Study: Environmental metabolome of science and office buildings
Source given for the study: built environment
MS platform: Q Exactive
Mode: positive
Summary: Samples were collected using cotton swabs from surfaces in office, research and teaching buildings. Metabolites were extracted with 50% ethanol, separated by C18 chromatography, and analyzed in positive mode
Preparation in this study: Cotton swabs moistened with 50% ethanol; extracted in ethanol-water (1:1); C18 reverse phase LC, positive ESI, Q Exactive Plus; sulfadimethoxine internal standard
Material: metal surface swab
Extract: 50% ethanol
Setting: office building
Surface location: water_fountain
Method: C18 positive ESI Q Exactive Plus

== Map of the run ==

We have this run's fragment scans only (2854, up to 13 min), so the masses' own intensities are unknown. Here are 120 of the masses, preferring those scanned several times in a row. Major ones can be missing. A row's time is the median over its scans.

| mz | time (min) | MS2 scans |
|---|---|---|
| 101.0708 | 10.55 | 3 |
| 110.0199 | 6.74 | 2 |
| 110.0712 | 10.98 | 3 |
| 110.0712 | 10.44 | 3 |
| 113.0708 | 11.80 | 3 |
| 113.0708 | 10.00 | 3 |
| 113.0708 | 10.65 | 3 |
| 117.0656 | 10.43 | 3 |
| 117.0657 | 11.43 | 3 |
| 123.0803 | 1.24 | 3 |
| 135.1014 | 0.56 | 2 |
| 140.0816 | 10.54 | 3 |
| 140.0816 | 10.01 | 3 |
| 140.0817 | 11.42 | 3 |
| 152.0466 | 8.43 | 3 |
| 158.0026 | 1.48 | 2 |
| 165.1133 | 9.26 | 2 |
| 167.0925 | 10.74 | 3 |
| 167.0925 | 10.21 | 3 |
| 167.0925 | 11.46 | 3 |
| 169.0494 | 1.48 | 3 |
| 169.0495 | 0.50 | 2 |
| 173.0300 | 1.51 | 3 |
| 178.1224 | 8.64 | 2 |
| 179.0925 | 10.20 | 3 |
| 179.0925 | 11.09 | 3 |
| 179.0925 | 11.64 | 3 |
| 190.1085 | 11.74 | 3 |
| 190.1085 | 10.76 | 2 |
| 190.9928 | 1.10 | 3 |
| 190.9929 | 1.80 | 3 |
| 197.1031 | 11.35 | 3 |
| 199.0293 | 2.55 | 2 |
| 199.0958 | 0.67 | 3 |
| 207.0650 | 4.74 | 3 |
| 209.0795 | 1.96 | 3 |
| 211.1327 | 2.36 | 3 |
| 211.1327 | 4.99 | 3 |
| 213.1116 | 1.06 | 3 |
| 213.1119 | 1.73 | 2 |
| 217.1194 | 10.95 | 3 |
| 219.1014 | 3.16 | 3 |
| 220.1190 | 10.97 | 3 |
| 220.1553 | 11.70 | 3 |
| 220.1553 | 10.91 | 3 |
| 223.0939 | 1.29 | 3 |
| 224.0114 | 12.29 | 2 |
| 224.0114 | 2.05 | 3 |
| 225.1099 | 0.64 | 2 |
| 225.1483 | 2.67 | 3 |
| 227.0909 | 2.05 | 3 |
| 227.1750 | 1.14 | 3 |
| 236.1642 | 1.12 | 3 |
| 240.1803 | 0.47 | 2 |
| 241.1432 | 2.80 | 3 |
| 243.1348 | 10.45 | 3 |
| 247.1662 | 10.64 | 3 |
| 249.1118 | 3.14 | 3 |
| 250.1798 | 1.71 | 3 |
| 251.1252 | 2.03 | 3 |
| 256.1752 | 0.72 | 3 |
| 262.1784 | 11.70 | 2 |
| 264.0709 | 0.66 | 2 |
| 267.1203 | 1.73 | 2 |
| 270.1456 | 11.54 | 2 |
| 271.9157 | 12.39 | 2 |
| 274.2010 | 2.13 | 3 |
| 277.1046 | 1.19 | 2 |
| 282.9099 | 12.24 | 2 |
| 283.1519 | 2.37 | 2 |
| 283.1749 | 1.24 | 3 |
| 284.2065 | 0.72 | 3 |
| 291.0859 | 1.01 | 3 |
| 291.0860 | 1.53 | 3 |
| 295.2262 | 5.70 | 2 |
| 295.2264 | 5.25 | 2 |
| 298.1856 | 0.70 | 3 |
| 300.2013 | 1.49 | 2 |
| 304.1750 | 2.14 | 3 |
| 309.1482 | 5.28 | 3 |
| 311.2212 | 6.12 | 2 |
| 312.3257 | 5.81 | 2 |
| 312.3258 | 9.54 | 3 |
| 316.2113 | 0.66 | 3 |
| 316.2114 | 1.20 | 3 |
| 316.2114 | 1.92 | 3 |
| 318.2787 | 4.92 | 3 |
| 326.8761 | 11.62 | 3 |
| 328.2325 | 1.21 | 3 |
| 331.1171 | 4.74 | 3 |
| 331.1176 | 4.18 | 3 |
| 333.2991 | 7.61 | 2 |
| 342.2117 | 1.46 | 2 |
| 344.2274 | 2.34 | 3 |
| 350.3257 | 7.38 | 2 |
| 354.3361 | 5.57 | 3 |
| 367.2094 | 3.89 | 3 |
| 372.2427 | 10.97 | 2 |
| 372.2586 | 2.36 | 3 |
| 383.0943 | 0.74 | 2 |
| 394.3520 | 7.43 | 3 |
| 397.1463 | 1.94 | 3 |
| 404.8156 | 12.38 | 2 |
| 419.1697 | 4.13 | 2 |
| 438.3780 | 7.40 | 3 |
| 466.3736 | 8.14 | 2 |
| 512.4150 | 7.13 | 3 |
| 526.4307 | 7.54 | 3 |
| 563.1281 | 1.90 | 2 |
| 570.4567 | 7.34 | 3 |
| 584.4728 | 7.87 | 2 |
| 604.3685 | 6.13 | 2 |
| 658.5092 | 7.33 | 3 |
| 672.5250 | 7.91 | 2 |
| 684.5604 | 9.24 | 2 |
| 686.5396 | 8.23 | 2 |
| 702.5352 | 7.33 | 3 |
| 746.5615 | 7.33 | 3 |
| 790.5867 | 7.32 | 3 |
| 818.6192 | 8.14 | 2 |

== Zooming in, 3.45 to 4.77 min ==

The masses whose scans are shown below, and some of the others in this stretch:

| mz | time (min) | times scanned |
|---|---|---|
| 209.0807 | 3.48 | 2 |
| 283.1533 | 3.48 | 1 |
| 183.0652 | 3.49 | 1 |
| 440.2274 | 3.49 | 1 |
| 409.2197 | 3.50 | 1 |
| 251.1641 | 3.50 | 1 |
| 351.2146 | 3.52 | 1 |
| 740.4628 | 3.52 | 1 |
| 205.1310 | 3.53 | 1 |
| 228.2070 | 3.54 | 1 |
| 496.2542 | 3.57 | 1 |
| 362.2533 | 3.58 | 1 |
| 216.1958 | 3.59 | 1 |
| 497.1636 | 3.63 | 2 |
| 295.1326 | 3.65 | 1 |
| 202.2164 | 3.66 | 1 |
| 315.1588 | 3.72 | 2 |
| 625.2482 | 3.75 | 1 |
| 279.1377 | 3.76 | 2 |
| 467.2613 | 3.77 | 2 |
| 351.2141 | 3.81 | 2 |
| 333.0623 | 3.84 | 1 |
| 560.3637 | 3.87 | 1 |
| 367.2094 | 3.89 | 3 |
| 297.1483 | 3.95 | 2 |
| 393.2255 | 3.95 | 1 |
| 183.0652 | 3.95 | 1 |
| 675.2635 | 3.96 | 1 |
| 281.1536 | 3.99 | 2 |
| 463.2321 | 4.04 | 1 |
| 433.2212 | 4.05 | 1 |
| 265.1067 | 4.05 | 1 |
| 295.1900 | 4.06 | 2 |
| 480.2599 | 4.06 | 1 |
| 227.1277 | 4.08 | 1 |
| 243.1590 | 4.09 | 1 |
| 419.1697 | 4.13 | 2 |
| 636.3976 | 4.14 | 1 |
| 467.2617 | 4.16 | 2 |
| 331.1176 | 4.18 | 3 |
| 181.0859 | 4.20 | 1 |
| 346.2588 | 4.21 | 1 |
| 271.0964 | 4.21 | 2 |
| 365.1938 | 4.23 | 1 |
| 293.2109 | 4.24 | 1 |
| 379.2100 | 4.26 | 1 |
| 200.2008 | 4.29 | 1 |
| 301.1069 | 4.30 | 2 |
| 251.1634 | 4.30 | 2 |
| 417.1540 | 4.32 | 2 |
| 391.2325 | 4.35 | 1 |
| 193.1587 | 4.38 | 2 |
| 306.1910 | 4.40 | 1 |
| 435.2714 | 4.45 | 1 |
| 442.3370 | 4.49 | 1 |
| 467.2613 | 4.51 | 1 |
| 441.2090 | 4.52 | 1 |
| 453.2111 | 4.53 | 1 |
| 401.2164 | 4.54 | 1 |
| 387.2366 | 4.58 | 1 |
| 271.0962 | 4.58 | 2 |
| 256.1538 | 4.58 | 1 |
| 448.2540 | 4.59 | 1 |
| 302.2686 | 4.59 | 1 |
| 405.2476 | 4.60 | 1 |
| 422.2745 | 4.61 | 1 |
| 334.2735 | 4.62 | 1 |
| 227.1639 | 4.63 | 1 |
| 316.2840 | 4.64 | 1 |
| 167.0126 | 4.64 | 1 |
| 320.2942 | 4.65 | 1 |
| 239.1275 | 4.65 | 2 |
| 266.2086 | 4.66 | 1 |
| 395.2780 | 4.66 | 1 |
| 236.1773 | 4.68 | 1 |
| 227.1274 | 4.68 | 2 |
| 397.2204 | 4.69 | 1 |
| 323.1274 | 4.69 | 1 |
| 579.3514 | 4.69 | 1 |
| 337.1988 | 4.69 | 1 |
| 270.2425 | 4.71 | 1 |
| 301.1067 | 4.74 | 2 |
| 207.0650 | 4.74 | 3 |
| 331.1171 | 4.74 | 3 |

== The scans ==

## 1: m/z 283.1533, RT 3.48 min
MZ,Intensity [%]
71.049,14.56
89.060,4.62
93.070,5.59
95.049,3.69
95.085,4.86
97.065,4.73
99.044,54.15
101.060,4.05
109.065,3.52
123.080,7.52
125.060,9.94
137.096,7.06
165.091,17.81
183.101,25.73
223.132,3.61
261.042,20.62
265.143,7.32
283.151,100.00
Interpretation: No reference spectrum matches. No formula scored well. Losses from the precursor: H2O to 265.143, C6H10O4 to 137.096. Low-mass fragments fit 165.091 C10H13O2+, 137.096 C9H13O+, 125.060 C7H9O2+, 123.080 C8H11O+, 109.065 C7H9O+, 101.060 C5H9O2+, 99.044 C5H7O2+, 97.065 C6H9O+, 95.085 C7H11+, 95.049 C6H7O+, 93.070 C7H9+, 89.060 C4H9O2+, 71.049 C4H7O+.

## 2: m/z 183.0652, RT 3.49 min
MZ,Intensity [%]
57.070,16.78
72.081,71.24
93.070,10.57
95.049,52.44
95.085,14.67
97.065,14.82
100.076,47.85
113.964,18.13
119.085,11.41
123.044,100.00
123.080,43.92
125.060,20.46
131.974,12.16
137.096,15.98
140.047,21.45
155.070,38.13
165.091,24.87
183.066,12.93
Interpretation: Tentatively Syringaldehyde, COc1cc(C=O)cc(OC)c1O or a related isomer (C9H10O4, [M+H]+).
Possible structures for C9H10O4 [M+H]+ (probability): Syringaldehyde, COc1cc(C=O)cc(OC)c1O: 0.32 | not listed: 0.68
Peak formulas, by exact mass: 93.070 C7H9+ (loss of C2H2O4) | 95.049 C6H7O+ (loss of C3H4O3) | 95.085 C7H11+ (loss of C2O4) | 97.065 C6H9O+ (loss of C3H2O3) | 123.044 C7H7O2+ (loss of C2H4O2) | 125.060 C7H9O2+ (loss of C2H2O2) | 140.047 C7H8O3+• | 155.070 C8H11O3+ (loss of CO) | 183.066 precursor

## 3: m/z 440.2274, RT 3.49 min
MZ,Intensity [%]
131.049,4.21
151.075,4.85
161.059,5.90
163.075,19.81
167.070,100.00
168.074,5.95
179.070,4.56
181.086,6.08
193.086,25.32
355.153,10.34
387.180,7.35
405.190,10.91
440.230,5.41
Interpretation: Tentatively 5,5'-Dimethoxysecoisolariciresinol, COc1cc(CC(CO)C(CO)Cc2cc(OC)c(O)c(OC)c2)cc(OC)c1O (C22H30O8, [M+NH4]+).
Possible structures for C22H30O8 [M+NH4]+ (probability): 5,5'-Dimethoxysecoisolariciresinol, COc1cc(CC(CO)C(CO)Cc2cc(OC)c(O)c(OC)c2)cc(OC)c1O: 0.54 | not listed: 0.46
Peak formulas, by exact mass: 131.049 C9H7O+ | 151.075 C9H11O2+ | 161.059 C10H9O2+ | 163.075 C10H11O2+ | 167.070 C9H11O3+ | 179.070 C10H11O3+ | 181.086 C10H13O3+ | 193.086 C11H13O3+ | 355.153 C21H23O5+ | 387.180 C22H27O6+ (loss of 2 H2O + NH3) | 405.190 C22H29O7+ (loss of H2O + NH3) | 440.230 precursor

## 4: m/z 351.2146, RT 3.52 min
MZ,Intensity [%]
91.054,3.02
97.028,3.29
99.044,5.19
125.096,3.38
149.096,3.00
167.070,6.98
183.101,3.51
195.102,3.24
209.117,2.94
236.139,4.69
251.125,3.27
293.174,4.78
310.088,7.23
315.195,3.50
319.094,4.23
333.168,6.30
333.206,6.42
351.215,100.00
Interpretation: Tentative composition C20H31O5+. A better scan would help confirm this.
Peak formulas, by exact mass: 91.054 C7H7+ | 97.028 C5H5O2+ | 99.044 C5H7O2+ | 125.096 C8H13O+ | 149.096 C10H13O+ | 167.070 C9H11O3+ | 183.101 C10H15O3+ | 195.102 C11H15O3+ | 209.117 C12H17O3+ | 293.174 C17H25O4+ (loss of C3H6O) | 315.195 C20H27O3+ (loss of 2 H2O) | 333.206 C20H29O4+ (loss of H2O) | 351.215 precursor

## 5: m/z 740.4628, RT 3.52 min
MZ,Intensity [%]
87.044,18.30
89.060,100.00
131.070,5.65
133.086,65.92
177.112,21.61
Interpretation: Likely HO-PEG16-OH, OCCOCCOCCOCCOCCOCCOCCOCCOCCOCCOCCOCCOCCOCCOCCOCCO (C32H66O17, [M+NH4]+). Likely class: Organooxygen compounds.
Possible structures for C32H66O17 [M+NH4]+ (probability): HO-PEG16-OH, OCCOCCOCCOCCOCCOCCOCCOCCOCCOCCOCCOCCOCCOCCOCCOCCO: 0.84 | not listed: 0.16
Peak formulas, by exact mass: 87.044 C4H7O2+ | 89.060 C4H9O2+ from *CCOCCO | 131.070 C6H11O3+ | 133.086 C6H13O3+ from *CCOCCOCCO | 177.112 C8H17O4+ from *CCOCCOCCOCCO

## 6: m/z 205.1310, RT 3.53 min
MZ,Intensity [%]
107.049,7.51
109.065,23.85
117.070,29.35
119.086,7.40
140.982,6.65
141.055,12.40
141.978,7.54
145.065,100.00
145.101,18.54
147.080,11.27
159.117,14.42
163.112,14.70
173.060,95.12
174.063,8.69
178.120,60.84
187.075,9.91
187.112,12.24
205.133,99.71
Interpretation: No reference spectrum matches. No formula scored well. Losses from the precursor: HCN to 178.120. Low-mass fragments fit 109.065 C7H9O+.

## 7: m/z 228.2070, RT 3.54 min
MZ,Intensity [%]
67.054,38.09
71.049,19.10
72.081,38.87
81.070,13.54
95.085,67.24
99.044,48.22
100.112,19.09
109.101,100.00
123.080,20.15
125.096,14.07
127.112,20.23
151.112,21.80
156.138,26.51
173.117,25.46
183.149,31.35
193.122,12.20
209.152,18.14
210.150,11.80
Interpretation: Tentative composition C12H26N3O+. This spectrum alone may not be enough to confirm it.
Peak formulas, by exact mass: 67.054 C5H7+ | 71.049 C4H7O+ | 72.081 C4H10N+ | 81.070 C6H9+ | 95.085 C7H11+ | 100.112 C6H14N+ | 109.101 C8H13+ | 123.080 C8H11O+ | 125.096 C8H13O+ | 127.112 C8H15O+ | 156.138 C9H18NO+ (loss of C3H8N2) | 183.149 C10H19N2O+ (loss of C2H7N)

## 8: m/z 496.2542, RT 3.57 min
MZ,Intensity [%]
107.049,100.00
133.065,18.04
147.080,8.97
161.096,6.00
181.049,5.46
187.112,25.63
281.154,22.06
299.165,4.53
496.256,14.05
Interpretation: Tentatively OCC1OC(OC(CCc2ccc(O)cc2)CC(O)CCc2ccc(O)cc2)C(O)C(O)C1O or a related isomer (C25H34O9, [M+NH4]+).
Peak formulas, by exact mass: 107.049 C7H7O+ | 133.065 C9H9O+ | 147.080 C10H11O+ | 161.096 C11H13O+ | 181.049 C9H9O4+ | 187.112 C13H15O+ | 299.165 C19H23O3+ | 496.256 precursor

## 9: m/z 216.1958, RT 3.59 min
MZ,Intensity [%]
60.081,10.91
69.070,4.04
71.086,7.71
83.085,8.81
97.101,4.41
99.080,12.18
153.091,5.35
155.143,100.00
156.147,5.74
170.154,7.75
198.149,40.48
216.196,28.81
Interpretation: C12H26NO2+; most likely C12H25NO2 as [M+H]+. No structure assigned.
Peak formulas, by exact mass: 60.081 C3H10N+ | 69.070 C5H9+ | 71.086 C5H11+ | 83.085 C6H11+ | 97.101 C7H13+ | 99.080 C6H11O+ | 155.143 C10H19O+ (loss of C2H7NO) | 170.154 C10H20NO+ (loss of C2H6O) | 216.196 precursor

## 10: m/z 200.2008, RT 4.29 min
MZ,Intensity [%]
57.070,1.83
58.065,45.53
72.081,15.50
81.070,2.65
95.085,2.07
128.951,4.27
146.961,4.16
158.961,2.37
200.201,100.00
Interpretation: Ion formula C12H26NO+; adduct and structure open.
Peak formulas, by exact mass: 57.070 C4H9+ | 58.065 C3H8N+ | 72.081 C4H10N+ | 81.070 C6H9+ | 95.085 C7H11+ | 200.201 precursor

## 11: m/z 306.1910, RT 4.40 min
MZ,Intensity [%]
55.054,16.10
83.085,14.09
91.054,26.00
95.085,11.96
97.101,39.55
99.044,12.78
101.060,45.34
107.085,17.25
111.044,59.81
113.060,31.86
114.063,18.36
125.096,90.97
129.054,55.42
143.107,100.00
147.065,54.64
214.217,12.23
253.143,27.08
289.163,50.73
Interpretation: Ion formula C14H28NO6+; adduct and structure open.
Peak formulas, by exact mass: 55.054 C4H7+ | 83.085 C6H11+ | 91.054 C7H7+ | 95.085 C7H11+ | 97.101 C7H13+ | 99.044 C5H7O2+ | 101.060 C5H9O2+ | 107.085 C8H11+ | 111.044 C6H7O2+ | 113.060 C6H9O2+ | 125.096 C8H13O+ | 129.054 C6H9O3+ | 143.107 C8H15O2+ | 147.065 C6H11O4+ | 253.143 C14H21O4+ (loss of 2 H2O + NH3)

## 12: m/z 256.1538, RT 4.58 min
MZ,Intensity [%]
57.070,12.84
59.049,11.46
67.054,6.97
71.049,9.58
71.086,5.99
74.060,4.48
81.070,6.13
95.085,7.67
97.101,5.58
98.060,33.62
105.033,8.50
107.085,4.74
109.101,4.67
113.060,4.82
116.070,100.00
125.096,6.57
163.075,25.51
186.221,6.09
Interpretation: Tentative composition C13H22NO4+.
Peak formulas, by exact mass: 57.070 C4H9+ | 59.049 C3H7O+ | 67.054 C5H7+ | 71.049 C4H7O+ | 71.086 C5H11+ | 74.060 C3H8NO+ | 81.070 C6H9+ | 95.085 C7H11+ | 97.101 C7H13+ | 98.060 C5H8NO+ | 105.033 C7H5O+ | 107.085 C8H11+ | 109.101 C8H13+ | 113.060 C6H9O2+ | 116.070 C5H10NO2+ | 125.096 C8H13O+ | 163.075 C10H11O2+

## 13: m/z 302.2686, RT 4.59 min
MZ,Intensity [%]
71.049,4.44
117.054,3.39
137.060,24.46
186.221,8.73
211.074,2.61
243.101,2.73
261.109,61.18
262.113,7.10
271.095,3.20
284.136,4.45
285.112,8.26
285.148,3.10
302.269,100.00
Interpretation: Tentative composition C17H36NO3+. This spectrum alone may not be enough to confirm it.

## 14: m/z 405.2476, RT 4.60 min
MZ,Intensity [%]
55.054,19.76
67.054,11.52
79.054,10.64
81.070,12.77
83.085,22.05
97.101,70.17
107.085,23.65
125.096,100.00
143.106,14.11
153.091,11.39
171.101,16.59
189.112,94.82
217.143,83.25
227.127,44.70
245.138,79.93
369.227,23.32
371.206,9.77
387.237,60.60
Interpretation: Tentative composition C20H37O8+.
Peak formulas, by exact mass: 55.054 C4H7+ | 67.054 C5H7+ | 79.054 C6H7+ | 81.070 C6H9+ | 83.085 C6H11+ | 97.101 C7H13+ | 107.085 C8H11+ | 125.096 C8H13O+ | 143.106 C8H15O2+ | 153.091 C9H13O2+ | 171.101 C9H15O3+ | 189.112 C9H17O4+ | 217.143 C11H21O4+ | 227.127 C12H19O4+ | 245.138 C12H21O5+ | 369.227 C20H33O6+ (loss of 2 H2O) | 371.206 C19H31O7+ | 387.237 C20H35O7+ (loss of H2O)

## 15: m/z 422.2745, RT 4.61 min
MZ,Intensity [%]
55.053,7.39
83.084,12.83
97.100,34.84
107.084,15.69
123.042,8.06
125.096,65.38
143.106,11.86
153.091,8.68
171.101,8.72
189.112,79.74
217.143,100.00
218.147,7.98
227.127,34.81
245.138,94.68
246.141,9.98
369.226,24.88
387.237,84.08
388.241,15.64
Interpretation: Tentative composition C20H40NO8+.
Peak formulas, by exact mass: 55.053 C4H7+ | 125.096 C8H13O+ | 143.106 C8H15O2+ | 153.091 C9H13O2+ | 171.101 C9H15O3+ | 189.112 C9H17O4+ | 217.143 C11H21O4+ | 227.127 C12H19O4+ | 245.138 C12H21O5+ | 369.226 C20H33O6+ (loss of 2 H2O + NH3) | 387.237 C20H35O7+ (loss of H2O + NH3)

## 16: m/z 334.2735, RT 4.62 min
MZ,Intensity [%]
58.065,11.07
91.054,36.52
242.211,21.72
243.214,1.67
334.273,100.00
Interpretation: C21H36NO2+; most likely C21H36NO2 as [M]+. No structure assigned.
Possible structures for C21H36NO2 [M]+ (probability): C[N+](C)(CCCCCCCCCCCC(=O)O)Cc1ccccc1 (in silico): 0.20 | not listed: 0.80
Peak formulas, by exact mass: 58.065 C3H8N+ | 91.054 C7H7+ | 242.211 C14H28NO2+ (loss of C7H8) | 334.273 precursor

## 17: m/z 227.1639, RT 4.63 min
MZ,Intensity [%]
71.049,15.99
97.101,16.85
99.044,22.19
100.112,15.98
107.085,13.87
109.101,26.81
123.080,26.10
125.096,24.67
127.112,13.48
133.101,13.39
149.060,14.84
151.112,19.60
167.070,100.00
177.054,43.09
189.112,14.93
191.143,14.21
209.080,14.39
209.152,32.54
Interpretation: C13H23O3+; most likely C13H22O3 as [M+H]+. No structure assigned.

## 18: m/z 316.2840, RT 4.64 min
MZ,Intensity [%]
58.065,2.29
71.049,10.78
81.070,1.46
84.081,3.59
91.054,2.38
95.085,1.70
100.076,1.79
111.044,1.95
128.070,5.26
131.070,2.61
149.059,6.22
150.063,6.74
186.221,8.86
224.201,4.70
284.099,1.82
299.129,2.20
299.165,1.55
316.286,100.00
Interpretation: Tentative composition C18H38NO3+.
Peak formulas, by exact mass: 58.065 C3H8N+ | 71.049 C4H7O+ | 81.070 C6H9+ | 84.081 C5H10N+ | 91.054 C7H7+ | 95.085 C7H11+ | 100.076 C5H10NO+ | 111.044 C6H7O2+ | 128.070 C6H10NO2+ | 131.070 C6H11O3+ | 186.221 C12H28N+ | 316.286 precursor

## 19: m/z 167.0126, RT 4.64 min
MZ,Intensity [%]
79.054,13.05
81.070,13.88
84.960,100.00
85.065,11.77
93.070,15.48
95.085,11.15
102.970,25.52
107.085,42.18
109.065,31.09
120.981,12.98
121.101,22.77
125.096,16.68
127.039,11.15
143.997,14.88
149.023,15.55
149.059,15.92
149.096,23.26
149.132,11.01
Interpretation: Likely inorganic or metal-containing ion. A better scan would help confirm this.

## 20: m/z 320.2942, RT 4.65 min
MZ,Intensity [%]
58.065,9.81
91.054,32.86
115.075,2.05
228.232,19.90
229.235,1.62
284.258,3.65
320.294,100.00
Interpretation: C21H38NO+; most likely C21H38NO as [M]+. No structure assigned.
Peak formulas, by exact mass: 58.065 C3H8N+ | 91.054 C7H7+ | 228.232 C14H30NO+ (loss of C7H8) | 320.294 precursor

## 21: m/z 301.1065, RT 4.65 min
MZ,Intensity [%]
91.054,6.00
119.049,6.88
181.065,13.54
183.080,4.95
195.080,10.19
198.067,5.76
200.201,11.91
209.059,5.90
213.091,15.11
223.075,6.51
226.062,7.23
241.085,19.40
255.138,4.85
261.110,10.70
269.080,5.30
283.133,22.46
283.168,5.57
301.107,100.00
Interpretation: C17H17O5+; most likely C17H16O5 as [M+H]+. No structure assigned.
Possible structures for C17H16O5 [M+H]+ (probability): COc1cc(C=Cc2cc(C=O)c(O)c(OC)c2)ccc1O: 0.10 | not listed: 0.90
Peak formulas, by exact mass: 91.054 C7H7+ | 119.049 C8H7O+ | 181.065 C13H9O+ | 183.080 C13H11O+ | 195.080 C14H11O+ | 198.067 C13H10O2+• | 209.059 C14H9O2+ (loss of C3H8O3) | 213.091 C14H13O2+ (loss of C3H4O3) | 223.075 C15H11O2+ (loss of C2H6O3) | 226.062 C14H10O3+• | 241.085 C15H13O3+ (loss of C2H4O2) | 269.080 C16H13O4+ (loss of CH4O) | 301.107 precursor

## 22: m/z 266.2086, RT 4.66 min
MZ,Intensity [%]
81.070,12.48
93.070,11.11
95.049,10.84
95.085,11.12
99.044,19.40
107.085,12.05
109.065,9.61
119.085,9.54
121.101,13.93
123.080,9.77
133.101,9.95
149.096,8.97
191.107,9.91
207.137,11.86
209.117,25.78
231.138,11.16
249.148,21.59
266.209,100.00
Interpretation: C14H29NNaO2+; most likely C14H29NO2 as [M+Na]+. No structure assigned. Another ion of the same compound would help confirm this.
Peak formulas, by exact mass: 81.070 C6H9+ | 93.070 C7H9+ | 95.049 C6H7O+ | 95.085 C7H11+ | 99.044 C5H7O2+ | 107.085 C8H11+ | 109.065 C7H9O+ | 119.085 C9H11+ | 121.101 C9H13+ | 123.080 C8H11O+ | 133.101 C10H13+ | 266.209 precursor

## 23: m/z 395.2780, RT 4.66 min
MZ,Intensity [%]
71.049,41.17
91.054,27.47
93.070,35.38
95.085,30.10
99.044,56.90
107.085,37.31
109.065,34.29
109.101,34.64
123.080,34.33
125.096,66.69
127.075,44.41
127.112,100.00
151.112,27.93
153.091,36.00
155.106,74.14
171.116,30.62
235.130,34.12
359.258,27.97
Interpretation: C23H39O5+; most likely C23H38O5 as [M+H]+. No structure assigned.
Peak formulas, by exact mass: 71.049 C4H7O+ | 91.054 C7H7+ | 93.070 C7H9+ | 95.085 C7H11+ | 99.044 C5H7O2+ | 107.085 C8H11+ | 109.065 C7H9O+ | 109.101 C8H13+ | 123.080 C8H11O+ | 125.096 C8H13O+ | 127.075 C7H11O2+ | 127.112 C8H15O+ | 151.112 C10H15O+ | 153.091 C9H13O2+ | 155.106 C9H15O2+ | 171.116 C13H15+ | 359.258 C23H35O3+ (loss of 2 H2O)

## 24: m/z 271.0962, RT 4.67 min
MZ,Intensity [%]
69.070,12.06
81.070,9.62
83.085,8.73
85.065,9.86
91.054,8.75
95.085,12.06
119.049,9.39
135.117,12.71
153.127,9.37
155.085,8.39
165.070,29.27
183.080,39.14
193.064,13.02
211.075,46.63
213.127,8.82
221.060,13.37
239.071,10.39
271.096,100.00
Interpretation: C16H15O4+; most likely C16H14O4 as [M+H]+. No structure assigned.
Possible structures for C16H14O4 [M+H]+ (probability): COc1cc(C=Cc2ccc(O)c(C=O)c2)ccc1O: 0.06 | COc1cc(C=Cc2ccc(O)cc2)cc(C=O)c1O (in silico): 0.05 | not listed: 0.89
Peak formulas, by exact mass: 69.070 C5H9+ | 81.070 C6H9+ | 85.065 C5H9O+ | 91.054 C7H7+ | 119.049 C8H7O+ | 155.085 C12H11+ | 165.070 C13H9+ | 183.080 C13H11O+ (loss of C3H4O3) | 193.064 C14H9O+ (loss of C2H6O3) | 211.075 C14H11O2+ (loss of C2H4O2) | 221.060 C15H9O2+ | 239.071 C15H11O3+ (loss of CH4O) | 271.096 precursor

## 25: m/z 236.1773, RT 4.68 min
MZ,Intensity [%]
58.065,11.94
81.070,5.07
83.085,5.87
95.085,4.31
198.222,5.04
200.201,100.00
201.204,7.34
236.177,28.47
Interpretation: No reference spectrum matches. No formula scored well. Losses from the precursor: HCl to 200.201. Low-mass fragments fit 83.085 C6H11+, 81.070 C6H9+, 58.065 C3H8N+.

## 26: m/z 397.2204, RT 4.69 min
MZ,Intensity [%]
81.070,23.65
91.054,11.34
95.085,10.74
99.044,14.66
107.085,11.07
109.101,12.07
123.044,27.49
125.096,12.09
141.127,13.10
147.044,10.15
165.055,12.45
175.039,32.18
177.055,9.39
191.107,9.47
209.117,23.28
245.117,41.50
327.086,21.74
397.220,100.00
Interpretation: Tentative composition C21H33O7+. Another ion of the same compound would help confirm this.
Peak formulas, by exact mass: 81.070 C6H9+ | 91.054 C7H7+ | 95.085 C7H11+ | 99.044 C5H7O2+ | 107.085 C8H11+ | 109.101 C8H13+ | 123.044 C7H7O2+ | 125.096 C8H13O+ | 141.127 C9H17O+ | 147.044 C9H7O2+ | 165.055 C9H9O3+ | 175.039 C10H7O3+ | 177.055 C10H9O3+ | 191.107 C12H15O2+ | 209.117 C12H17O3+ | 397.220 precursor

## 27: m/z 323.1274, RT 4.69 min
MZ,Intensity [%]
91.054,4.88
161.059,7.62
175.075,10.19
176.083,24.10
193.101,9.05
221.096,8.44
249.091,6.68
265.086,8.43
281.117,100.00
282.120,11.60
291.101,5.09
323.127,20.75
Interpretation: Ion formula C20H19O4+; adduct and structure open.
Peak formulas, by exact mass: 91.054 C7H7+ | 161.059 C10H9O2+ | 175.075 C11H11O2+ | 176.083 C11H12O2+• | 193.101 C15H13+ | 221.096 C16H13O+ | 249.091 C17H13O2+ (loss of C3H6O2) | 265.086 C17H13O3+ (loss of C3H6O) | 281.117 C18H17O3+ (loss of C2H2O) | 291.101 C19H15O3+ (loss of CH4O) | 323.127 precursor

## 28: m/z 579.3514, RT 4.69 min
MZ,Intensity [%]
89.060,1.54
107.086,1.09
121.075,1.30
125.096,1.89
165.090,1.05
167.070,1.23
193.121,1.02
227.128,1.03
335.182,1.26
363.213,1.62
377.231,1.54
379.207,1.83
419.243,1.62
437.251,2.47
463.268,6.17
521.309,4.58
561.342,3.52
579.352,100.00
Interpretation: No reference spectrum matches. Ranked ion formulas (unconfirmed): C31H48N4NaO5+, score 0.13. Losses from the precursor: H2O to 561.342. Low-mass fragments fit 125.096 C8H13O+, 121.075 C7H9N2+, 107.086 C8H11+, 89.060 C4H9O2+. Possible markers: 89.060 (polyethylene glycol unit).

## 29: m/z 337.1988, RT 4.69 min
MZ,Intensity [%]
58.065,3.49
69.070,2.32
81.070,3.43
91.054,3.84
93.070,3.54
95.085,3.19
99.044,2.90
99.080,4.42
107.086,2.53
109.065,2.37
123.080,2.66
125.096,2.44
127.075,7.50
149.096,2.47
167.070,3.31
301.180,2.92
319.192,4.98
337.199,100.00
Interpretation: C19H29O5+; most likely C19H28O5 as [M+H]+. No structure assigned.
Peak formulas, by exact mass: 69.070 C5H9+ | 81.070 C6H9+ | 91.054 C7H7+ | 93.070 C7H9+ | 95.085 C7H11+ | 99.044 C5H7O2+ | 99.080 C6H11O+ | 107.086 C8H11+ | 109.065 C7H9O+ | 123.080 C8H11O+ | 125.096 C8H13O+ | 127.075 C7H11O2+ | 149.096 C10H13O+ | 167.070 C9H11O3+ | 301.180 C19H25O3+ (loss of 2 H2O) | 337.199 precursor

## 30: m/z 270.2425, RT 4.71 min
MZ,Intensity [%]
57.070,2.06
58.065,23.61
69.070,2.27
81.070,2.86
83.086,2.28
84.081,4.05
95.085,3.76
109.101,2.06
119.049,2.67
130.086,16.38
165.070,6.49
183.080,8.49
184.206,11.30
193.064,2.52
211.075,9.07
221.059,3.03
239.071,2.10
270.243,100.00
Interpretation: Ion formula C16H32NO2+; adduct and structure open.
Peak formulas, by exact mass: 57.070 C4H9+ | 58.065 C3H8N+ | 69.070 C5H9+ | 81.070 C6H9+ | 83.086 C6H11+ | 84.081 C5H10N+ | 95.085 C7H11+ | 109.101 C8H13+ | 130.086 C6H12NO2+ | 184.206 C12H26N+ (loss of C4H6O2) | 270.243 precursor

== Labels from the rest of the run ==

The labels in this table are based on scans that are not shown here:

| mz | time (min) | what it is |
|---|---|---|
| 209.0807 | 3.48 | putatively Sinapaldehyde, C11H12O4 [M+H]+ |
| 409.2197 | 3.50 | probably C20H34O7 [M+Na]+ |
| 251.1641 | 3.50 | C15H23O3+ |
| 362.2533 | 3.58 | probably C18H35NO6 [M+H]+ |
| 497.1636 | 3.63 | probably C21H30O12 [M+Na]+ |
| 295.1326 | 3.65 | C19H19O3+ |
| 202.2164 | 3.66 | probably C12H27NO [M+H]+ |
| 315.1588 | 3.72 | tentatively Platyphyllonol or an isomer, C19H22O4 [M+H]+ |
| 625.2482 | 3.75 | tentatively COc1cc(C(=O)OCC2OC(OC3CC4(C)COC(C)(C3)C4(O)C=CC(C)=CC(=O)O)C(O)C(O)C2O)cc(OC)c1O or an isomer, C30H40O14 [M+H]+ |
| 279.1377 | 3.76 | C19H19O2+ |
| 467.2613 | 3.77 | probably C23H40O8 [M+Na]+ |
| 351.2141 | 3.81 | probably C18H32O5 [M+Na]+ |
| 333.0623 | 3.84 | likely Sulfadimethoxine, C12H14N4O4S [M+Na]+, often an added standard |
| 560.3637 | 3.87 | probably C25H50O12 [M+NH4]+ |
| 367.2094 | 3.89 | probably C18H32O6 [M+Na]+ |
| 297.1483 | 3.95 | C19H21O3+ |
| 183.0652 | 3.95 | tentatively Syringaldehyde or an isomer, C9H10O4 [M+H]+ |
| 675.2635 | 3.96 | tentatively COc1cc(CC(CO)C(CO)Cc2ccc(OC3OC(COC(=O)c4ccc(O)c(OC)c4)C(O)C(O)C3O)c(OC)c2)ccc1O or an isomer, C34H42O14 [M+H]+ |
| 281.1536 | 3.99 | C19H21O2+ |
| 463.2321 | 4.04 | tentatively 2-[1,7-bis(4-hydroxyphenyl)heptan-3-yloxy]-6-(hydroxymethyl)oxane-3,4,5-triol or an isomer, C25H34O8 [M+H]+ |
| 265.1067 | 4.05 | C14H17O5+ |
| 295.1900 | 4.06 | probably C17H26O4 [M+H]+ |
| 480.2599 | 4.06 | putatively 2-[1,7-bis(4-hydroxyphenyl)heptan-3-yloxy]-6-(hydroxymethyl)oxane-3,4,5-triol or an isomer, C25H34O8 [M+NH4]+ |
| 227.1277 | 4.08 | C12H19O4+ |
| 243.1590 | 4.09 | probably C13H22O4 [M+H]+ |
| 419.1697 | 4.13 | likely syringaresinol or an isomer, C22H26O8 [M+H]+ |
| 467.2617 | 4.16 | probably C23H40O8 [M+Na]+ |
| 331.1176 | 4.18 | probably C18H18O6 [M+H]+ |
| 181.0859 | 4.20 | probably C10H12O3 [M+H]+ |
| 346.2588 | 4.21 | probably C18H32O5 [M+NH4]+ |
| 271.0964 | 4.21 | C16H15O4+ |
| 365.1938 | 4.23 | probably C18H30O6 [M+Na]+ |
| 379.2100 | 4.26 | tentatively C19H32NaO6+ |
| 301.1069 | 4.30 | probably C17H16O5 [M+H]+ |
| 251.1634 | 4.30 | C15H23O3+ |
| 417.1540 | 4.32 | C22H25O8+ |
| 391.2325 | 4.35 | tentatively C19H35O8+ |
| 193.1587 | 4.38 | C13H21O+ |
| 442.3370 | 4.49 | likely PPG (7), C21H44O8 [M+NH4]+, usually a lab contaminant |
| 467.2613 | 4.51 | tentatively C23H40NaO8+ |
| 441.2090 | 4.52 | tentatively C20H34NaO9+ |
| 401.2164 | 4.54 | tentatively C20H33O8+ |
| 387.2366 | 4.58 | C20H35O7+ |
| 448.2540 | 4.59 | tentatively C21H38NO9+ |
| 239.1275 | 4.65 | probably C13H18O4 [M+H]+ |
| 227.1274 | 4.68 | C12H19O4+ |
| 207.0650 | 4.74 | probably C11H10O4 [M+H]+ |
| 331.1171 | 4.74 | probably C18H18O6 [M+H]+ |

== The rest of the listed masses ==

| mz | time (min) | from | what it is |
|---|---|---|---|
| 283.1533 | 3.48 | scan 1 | no label |
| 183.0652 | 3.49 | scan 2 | tentatively Syringaldehyde or an isomer, C9H10O4 [M+H]+ |
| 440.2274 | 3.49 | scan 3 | tentatively 5,5'-Dimethoxysecoisolariciresinol, C22H30O8 [M+NH4]+ |
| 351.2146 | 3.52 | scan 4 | tentatively C20H31O5+ |
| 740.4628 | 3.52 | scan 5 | likely HO-PEG16-OH, C32H66O17 [M+NH4]+, usually a lab contaminant |
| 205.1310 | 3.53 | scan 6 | no label |
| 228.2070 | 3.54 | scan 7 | tentatively C12H26N3O+ |
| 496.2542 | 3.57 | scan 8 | tentatively OCC1OC(OC(CCc2ccc(O)cc2)CC(O)CCc2ccc(O)cc2)C(O)C(O)C1O or an isomer, C25H34O9 [M+NH4]+ |
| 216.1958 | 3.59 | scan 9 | probably C12H25NO2 [M+H]+ |
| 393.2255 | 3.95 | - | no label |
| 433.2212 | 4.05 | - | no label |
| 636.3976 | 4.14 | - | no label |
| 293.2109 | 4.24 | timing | probably [M+H-2H2O]+ of the molecule that gives 346.2588 (C18H32O5) |
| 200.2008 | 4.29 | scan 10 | C12H26NO+ |
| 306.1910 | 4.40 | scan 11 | C14H28NO6+ |
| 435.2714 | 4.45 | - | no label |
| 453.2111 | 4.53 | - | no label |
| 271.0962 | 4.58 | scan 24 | probably C16H14O4 [M+H]+ |
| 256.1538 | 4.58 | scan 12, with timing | probably [M+NH4]+ of the molecule that gives 239.1275 (C13H18O4) |
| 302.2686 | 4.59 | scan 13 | tentatively C17H36NO3+ |
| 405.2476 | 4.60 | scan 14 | tentatively C20H37O8+ |
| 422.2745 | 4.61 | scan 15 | tentatively C20H40NO8+ |
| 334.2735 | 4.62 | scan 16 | probably C21H36NO2 [M]+ |
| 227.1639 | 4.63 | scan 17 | probably C13H22O3 [M+H]+ |
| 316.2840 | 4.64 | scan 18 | tentatively C18H38NO3+ |
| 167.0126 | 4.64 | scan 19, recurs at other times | probably an inorganic or metal-containing ion (perhaps background, or a peak's tail) |
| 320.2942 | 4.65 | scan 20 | probably C21H38NO [M]+ |
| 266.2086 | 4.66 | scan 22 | probably C14H29NO2 [M+Na]+ |
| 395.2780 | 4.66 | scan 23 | probably C23H38O5 [M+H]+ |
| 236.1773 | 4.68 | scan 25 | no label |
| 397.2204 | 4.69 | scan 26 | tentatively C21H33O7+ |
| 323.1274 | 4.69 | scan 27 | C20H19O4+ |
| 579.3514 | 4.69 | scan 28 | no label |
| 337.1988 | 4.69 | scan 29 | probably C19H28O5 [M+H]+ |
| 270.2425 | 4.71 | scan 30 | C16H32NO2+ |
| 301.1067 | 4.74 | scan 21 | probably C17H16O5 [M+H]+ |

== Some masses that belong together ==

- At 4.21 min, 2 masses probably come from one molecule, C18H32O5: 346.2588 [M+NH4]+ and 293.2109 [M+H-2H2O]+.
- At 4.65 min, 2 masses probably come from one molecule, C13H18O4: 239.1275 [M+H]+ and 256.1538 [M+NH4]+.